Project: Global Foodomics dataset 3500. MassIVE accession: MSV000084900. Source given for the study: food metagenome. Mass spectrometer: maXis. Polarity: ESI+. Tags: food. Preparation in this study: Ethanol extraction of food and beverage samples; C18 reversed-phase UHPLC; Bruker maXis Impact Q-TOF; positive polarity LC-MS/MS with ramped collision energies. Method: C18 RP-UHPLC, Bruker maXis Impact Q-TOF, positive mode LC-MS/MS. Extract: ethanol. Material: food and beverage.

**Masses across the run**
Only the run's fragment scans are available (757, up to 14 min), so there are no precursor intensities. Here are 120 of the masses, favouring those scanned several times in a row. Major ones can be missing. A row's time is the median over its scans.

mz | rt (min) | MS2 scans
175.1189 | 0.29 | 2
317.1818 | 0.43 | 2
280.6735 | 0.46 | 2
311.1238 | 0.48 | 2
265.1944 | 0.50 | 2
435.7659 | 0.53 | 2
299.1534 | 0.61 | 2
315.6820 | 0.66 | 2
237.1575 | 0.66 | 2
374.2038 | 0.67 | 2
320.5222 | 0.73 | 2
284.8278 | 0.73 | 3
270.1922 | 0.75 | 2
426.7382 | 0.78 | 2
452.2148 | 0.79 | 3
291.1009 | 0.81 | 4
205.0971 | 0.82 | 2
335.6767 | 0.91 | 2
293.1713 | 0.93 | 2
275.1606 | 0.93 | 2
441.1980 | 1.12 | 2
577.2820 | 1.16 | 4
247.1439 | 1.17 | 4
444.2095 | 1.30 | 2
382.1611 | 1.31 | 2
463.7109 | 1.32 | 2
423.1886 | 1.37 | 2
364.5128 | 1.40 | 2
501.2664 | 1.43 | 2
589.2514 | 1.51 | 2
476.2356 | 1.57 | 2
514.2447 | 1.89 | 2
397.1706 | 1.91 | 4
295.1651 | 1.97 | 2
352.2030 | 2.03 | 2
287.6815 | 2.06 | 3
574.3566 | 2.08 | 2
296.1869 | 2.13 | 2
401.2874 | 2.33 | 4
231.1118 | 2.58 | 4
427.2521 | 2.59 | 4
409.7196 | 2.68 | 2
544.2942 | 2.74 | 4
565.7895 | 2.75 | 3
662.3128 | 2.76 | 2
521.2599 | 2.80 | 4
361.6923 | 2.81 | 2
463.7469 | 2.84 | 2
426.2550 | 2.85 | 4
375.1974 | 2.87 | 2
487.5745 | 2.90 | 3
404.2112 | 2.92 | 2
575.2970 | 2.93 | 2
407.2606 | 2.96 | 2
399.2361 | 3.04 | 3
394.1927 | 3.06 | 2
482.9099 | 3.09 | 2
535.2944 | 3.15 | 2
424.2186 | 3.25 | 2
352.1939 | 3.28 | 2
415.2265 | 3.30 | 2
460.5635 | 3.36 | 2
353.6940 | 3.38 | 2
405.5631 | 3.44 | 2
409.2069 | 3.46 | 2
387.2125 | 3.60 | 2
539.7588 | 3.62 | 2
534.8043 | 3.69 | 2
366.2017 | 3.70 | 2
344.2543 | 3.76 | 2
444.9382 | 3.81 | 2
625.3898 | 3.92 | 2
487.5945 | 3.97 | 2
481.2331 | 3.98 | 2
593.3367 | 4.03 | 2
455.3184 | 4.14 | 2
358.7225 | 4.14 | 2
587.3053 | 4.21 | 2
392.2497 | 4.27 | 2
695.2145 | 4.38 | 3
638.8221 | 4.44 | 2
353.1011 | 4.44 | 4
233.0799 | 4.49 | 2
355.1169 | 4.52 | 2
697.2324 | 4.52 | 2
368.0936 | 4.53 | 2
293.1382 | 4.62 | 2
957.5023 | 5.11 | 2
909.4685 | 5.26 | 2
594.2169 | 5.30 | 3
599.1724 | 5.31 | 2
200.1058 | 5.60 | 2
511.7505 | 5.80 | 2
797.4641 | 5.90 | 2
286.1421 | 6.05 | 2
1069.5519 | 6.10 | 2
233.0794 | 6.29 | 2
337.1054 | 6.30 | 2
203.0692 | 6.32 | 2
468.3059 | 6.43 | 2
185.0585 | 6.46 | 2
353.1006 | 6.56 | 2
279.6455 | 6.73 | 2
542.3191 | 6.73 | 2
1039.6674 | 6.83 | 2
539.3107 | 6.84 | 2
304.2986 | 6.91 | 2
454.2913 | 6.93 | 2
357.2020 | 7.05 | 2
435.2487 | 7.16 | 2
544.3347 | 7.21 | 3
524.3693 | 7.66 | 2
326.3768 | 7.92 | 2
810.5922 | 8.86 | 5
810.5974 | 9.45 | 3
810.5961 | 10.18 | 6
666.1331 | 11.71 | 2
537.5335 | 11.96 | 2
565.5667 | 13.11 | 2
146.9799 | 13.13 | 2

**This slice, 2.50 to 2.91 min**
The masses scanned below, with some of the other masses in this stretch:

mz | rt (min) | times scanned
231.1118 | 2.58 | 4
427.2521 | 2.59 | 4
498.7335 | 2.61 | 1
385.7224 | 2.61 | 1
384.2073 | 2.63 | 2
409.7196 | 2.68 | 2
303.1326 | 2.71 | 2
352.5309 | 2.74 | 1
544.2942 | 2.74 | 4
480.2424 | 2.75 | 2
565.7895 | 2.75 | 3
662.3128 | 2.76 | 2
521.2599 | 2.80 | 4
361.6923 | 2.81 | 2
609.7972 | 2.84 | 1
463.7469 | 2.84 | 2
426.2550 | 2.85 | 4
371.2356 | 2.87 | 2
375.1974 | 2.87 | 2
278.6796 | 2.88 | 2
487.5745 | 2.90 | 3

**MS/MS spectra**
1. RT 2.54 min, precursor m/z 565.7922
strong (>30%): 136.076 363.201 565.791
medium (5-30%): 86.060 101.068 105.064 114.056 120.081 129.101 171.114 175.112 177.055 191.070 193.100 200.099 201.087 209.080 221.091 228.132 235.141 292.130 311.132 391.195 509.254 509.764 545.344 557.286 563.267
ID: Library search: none. No formula scored well. Small ions: 114.056 C5H8NO2+, 105.064 C3H9N2O2+, 86.060 C4H8NO+.

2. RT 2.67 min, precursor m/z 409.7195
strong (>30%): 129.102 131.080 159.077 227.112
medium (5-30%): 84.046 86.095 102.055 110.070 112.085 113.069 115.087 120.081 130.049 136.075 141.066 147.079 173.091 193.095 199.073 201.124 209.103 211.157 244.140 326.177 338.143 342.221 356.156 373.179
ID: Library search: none. No formula scored well. Small ions: 115.087 C5H11N2O+, 102.055 C4H8NO2+, 86.095 C5H12N+, 84.046 C4H6NO+.

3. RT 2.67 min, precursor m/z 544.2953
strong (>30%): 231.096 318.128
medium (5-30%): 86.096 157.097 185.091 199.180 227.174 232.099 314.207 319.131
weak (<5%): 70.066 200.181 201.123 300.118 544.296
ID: Likely formula C24H41N5O9 ([M+H]+, ion C24H42N5O9+).
Fragment ions: 86.096 C5H12N+; 157.097 C7H13N2O2+; 185.091 C8H13N2O3+; 199.180 C11H23N2O+; 201.123 C9H17N2O3+; 227.174 C12H23N2O2+; 231.096 C9H15N2O5+; 314.207 C15H28N3O4+; 544.296 C24H42N5O9+ precursor

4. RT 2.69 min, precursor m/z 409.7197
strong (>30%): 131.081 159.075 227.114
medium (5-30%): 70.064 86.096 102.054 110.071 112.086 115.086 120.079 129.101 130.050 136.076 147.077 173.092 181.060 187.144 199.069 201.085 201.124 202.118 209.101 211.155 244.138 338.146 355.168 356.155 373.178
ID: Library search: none. No formula scored well. Small ions: 115.086 C5H11N2O+, 102.054 C4H8NO2+, 86.096 C5H12N+, 70.064 C4H8N+.

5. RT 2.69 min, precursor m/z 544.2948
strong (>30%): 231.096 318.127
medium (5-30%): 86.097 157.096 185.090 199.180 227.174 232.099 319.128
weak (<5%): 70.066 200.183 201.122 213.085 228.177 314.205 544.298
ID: Likely formula C24H41N5O9 ([M+H]+, ion C24H42N5O9+). Likely class: Polypeptides.
Fragment ions: 70.066 C4H8N+; 86.097 C5H12N+; 199.180 C11H23N2O+; 227.174 C12H23N2O2+; 231.096 C9H15N2O5+; 544.298 C24H42N5O9+ precursor

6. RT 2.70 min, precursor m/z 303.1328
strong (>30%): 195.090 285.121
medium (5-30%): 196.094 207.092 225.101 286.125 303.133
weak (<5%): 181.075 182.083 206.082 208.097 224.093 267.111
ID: Tentatively Aspergillspin B, OCC(O)C(O)CC(O)c1nccc2c1[nH]c1ccccc12 (C16H18N2O4, [M+H]+).
Fragment ions: 195.090 C13H11N2+; 206.082 C11H12NO3+ (C5H7NO lost); 207.092 C14H11N2+; 225.101 C14H13N2O+ (C2H6O3 lost); 285.121 C16H17N2O3+ (H2O lost); 303.133 C16H19N2O4+ precursor
Ranked candidates for C16H18N2O4 [M+H]+: Aspergillspin B, OCC(O)C(O)CC(O)c1nccc2c1[nH]c1ccccc12 (63%); something else (37%)

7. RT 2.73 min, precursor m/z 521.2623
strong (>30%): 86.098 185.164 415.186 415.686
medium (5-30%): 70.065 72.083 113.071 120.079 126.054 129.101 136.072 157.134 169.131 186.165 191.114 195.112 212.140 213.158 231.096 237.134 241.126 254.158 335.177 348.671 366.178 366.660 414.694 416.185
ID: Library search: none. No formula scored well. Small ions: 86.098 C5H12N+, 70.065 C4H8N+.

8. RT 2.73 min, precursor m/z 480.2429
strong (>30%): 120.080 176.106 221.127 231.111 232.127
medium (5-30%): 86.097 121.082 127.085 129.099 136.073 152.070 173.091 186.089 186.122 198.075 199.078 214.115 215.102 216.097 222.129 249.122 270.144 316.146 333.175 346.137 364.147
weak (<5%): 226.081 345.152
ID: Likely formula C20H35N5O7 ([M+Na]+, ion C20H35N5NaO7+). Another ion of the same compound would help confirm this.
Fragment ions: 86.097 C5H12N+; 152.070 C8H10NO2+; 316.146 C11H23N3NaO6+

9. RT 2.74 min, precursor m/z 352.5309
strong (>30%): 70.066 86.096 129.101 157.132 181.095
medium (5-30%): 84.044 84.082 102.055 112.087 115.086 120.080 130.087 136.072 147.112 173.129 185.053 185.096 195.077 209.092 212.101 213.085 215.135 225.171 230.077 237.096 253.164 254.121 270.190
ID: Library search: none. No formula scored well. Small ions: 115.086 C5H11N2O+, 102.055 C4H8NO2+, 86.096 C5H12N+, 84.082 C5H10N+, 70.066 C4H8N+.

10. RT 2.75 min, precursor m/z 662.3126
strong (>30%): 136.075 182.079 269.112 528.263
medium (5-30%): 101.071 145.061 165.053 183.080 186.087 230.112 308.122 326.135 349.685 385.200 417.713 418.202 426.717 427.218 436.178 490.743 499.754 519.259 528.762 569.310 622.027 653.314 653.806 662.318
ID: Likely formula C30H43N7O10 ([M+H]+, ion C30H44N7O10+). This scan alone may not settle the call.
Fragment ions: 101.071 C4H9N2O+; 136.075 C8H10NO+; 145.061 C5H9N2O3+; 186.087 C7H12N3O3+; 569.310 C29H41N6O6+ (CH3NO4 lost); 662.318 C30H44N7O10+ precursor
Ranked candidates for C30H43N7O10 [M+H]+: CC(C)CC(NC(=O)C(NC(=O)C(CCC(=O)O)NC(=O)C(N)Cc1cnc[nH]1)C(C)O)C(=O)NC(Cc1ccc(O)cc1)C(=O)O (in silico) (12%); something else (88%)

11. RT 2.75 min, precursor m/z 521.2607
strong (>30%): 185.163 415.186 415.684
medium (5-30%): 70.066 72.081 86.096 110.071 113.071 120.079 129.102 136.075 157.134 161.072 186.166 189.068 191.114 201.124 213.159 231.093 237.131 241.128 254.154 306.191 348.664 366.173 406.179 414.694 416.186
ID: Likely formula C25H36N4O8 ([M+H]+, ion C25H37N4O8+). This scan alone may not settle the call.
Fragment ions: 70.066 C4H8N+; 72.081 C4H10N+; 86.096 C5H12N+; 110.071 C5H8N3+; 113.071 C5H9N2O+; 136.075 C8H10NO+; 157.134 C8H17N2O+; 161.072 C9H9N2O+; 185.163 C10H21N2O+; 189.068 C15H9+; 191.114 C6H15N4O3+; 201.124 C9H17N2O3+; 213.159 C11H21N2O2+; 237.131 C10H21O6+; 254.154 C17H20NO+; 306.191 C14H28NO6+; 406.179 C23H24N3O4+
Ranked candidates for C25H36N4O8 [M+H]+: CCC(C)C(NC(=O)C1CCCN1)C(=O)NC(Cc1ccc(O)cc1)C(=O)NC(CCC(=O)O)C(=O)O (in silico) (13%); CC(C)CC(NC(=O)C1CCCN1)C(=O)NC(Cc1ccc(O)cc1)C(=O)NC(CCC(=O)O)C(=O)O (in silico) (7%); something else (80%)

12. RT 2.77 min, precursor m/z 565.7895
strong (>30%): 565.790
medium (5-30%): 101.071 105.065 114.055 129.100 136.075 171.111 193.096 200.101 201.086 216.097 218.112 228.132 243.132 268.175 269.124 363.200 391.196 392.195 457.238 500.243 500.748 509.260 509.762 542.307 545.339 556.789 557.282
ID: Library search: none. No formula scored well. Small ions: 101.071 C4H9N2O+.

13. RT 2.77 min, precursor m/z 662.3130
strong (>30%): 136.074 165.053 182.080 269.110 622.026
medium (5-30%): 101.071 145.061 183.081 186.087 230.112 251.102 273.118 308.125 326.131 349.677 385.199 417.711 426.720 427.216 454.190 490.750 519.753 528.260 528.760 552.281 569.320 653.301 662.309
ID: Likely formula C30H43N7O10 ([M+H]+, ion C30H44N7O10+). This scan alone may not settle the call.
Fragment ions: 101.071 C4H9N2O+; 145.061 C5H9N2O3+; 182.080 C9H12NO3+; 186.087 C7H12N3O3+; 662.309 C30H44N7O10+ precursor
Ranked candidates for C30H43N7O10 [M+H]+: CC(C)CC(NC(=O)C(NC(=O)C(CCC(=O)O)NC(=O)C(N)Cc1cnc[nH]1)C(C)O)C(=O)NC(Cc1ccc(O)cc1)C(=O)O (in silico) (12%); something else (88%)

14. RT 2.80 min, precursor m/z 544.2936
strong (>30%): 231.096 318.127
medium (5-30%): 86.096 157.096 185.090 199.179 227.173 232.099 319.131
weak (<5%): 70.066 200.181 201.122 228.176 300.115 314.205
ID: Likely formula C24H41N5O9 ([M+H]+, ion C24H42N5O9+).
Fragment ions: 86.096 C5H12N+; 157.096 C7H13N2O2+; 185.090 C8H13N2O3+; 199.179 C11H23N2O+; 227.173 C12H23N2O2+

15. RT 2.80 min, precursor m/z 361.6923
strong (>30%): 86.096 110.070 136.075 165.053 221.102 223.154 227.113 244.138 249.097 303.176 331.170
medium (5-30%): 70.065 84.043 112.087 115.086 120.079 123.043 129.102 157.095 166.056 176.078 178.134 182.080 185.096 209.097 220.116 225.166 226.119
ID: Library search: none. No formula scored well. Small ions: 115.086 C5H11N2O+, 86.096 C5H12N+, 70.065 C4H8N+.

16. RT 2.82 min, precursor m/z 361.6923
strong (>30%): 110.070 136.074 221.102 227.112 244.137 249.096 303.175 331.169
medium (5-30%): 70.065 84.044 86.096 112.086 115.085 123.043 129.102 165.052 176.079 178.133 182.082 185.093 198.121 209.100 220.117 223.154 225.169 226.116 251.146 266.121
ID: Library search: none. No formula scored well. Small ions: 115.085 C5H11N2O+, 86.096 C5H12N+, 70.065 C4H8N+.

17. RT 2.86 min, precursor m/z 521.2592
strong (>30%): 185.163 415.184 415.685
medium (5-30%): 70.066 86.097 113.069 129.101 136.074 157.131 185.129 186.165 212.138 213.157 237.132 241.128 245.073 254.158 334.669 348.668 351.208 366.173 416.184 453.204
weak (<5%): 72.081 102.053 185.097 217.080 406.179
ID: Likely formula C25H36N4O8 ([M+H]+, ion C25H37N4O8+). This scan alone may not settle the call.
Fragment ions: 70.066 C4H8N+; 72.081 C4H10N+; 86.097 C5H12N+; 113.069 C5H9N2O+; 136.074 C8H10NO+; 185.097 C13H13O+; 185.129 C9H17N2O2+; 185.163 C10H21N2O+; 212.138 C10H18N3O2+; 213.157 C11H21N2O2+; 217.080 C8H13N2O5+; 254.158 C10H24NO6+; 406.179 C23H24N3O4+
Ranked candidates for C25H36N4O8 [M+H]+: CCC(C)C(NC(=O)C1CCCN1)C(=O)NC(Cc1ccc(O)cc1)C(=O)NC(CCC(=O)O)C(=O)O (in silico) (13%); CC(C)CC(NC(=O)C1CCCN1)C(=O)NC(Cc1ccc(O)cc1)C(=O)NC(CCC(=O)O)C(=O)O (in silico) (7%); something else (80%)

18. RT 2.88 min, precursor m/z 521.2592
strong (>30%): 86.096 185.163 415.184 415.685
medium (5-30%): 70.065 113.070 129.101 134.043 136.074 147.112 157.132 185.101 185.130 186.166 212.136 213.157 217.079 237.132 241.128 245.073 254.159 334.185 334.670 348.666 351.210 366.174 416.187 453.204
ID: Likely formula C25H36N4O8 ([M+H]+, ion C25H37N4O8+). This scan alone may not settle the call.
Fragment ions: 70.065 C4H8N+; 86.096 C5H12N+; 113.070 C5H9N2O+; 134.043 C4H8NO4+; 147.112 C6H15N2O2+; 157.132 C8H17N2O+; 185.101 C7H13N4O2+; 185.163 C10H21N2O+; 213.157 C11H21N2O2+; 254.159 C10H24NO6+; 334.185 C15H28NO7+; 351.210 C15H31N2O7+
Ranked candidates for C25H36N4O8 [M+H]+: CCC(C)C(NC(=O)C1CCCN1)C(=O)NC(Cc1ccc(O)cc1)C(=O)NC(CCC(=O)O)C(=O)O (in silico) (14%); CC(C)CC(NC(=O)C1CCCN1)C(=O)NC(Cc1ccc(O)cc1)C(=O)NC(CCC(=O)O)C(=O)O (in silico) (8%); something else (78%)

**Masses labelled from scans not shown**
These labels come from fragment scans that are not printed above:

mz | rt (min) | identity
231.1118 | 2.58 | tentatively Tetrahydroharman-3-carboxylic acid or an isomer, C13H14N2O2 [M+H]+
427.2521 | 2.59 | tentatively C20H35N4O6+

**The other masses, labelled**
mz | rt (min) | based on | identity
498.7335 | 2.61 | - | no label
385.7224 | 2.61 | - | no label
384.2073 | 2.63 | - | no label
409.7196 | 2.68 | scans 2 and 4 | no label
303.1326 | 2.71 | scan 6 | tentatively Aspergillspin B, C16H18N2O4 [M+H]+
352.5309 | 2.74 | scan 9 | no label
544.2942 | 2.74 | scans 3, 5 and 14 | probably C24H41N5O9 [M+H]+
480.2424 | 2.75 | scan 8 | probably C20H35N5O7 [M+Na]+
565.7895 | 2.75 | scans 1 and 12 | no label
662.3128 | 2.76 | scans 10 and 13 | probably C30H43N7O10 [M+H]+
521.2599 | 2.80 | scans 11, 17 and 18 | probably C25H36N4O8 [M+H]+
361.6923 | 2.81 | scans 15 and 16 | no label
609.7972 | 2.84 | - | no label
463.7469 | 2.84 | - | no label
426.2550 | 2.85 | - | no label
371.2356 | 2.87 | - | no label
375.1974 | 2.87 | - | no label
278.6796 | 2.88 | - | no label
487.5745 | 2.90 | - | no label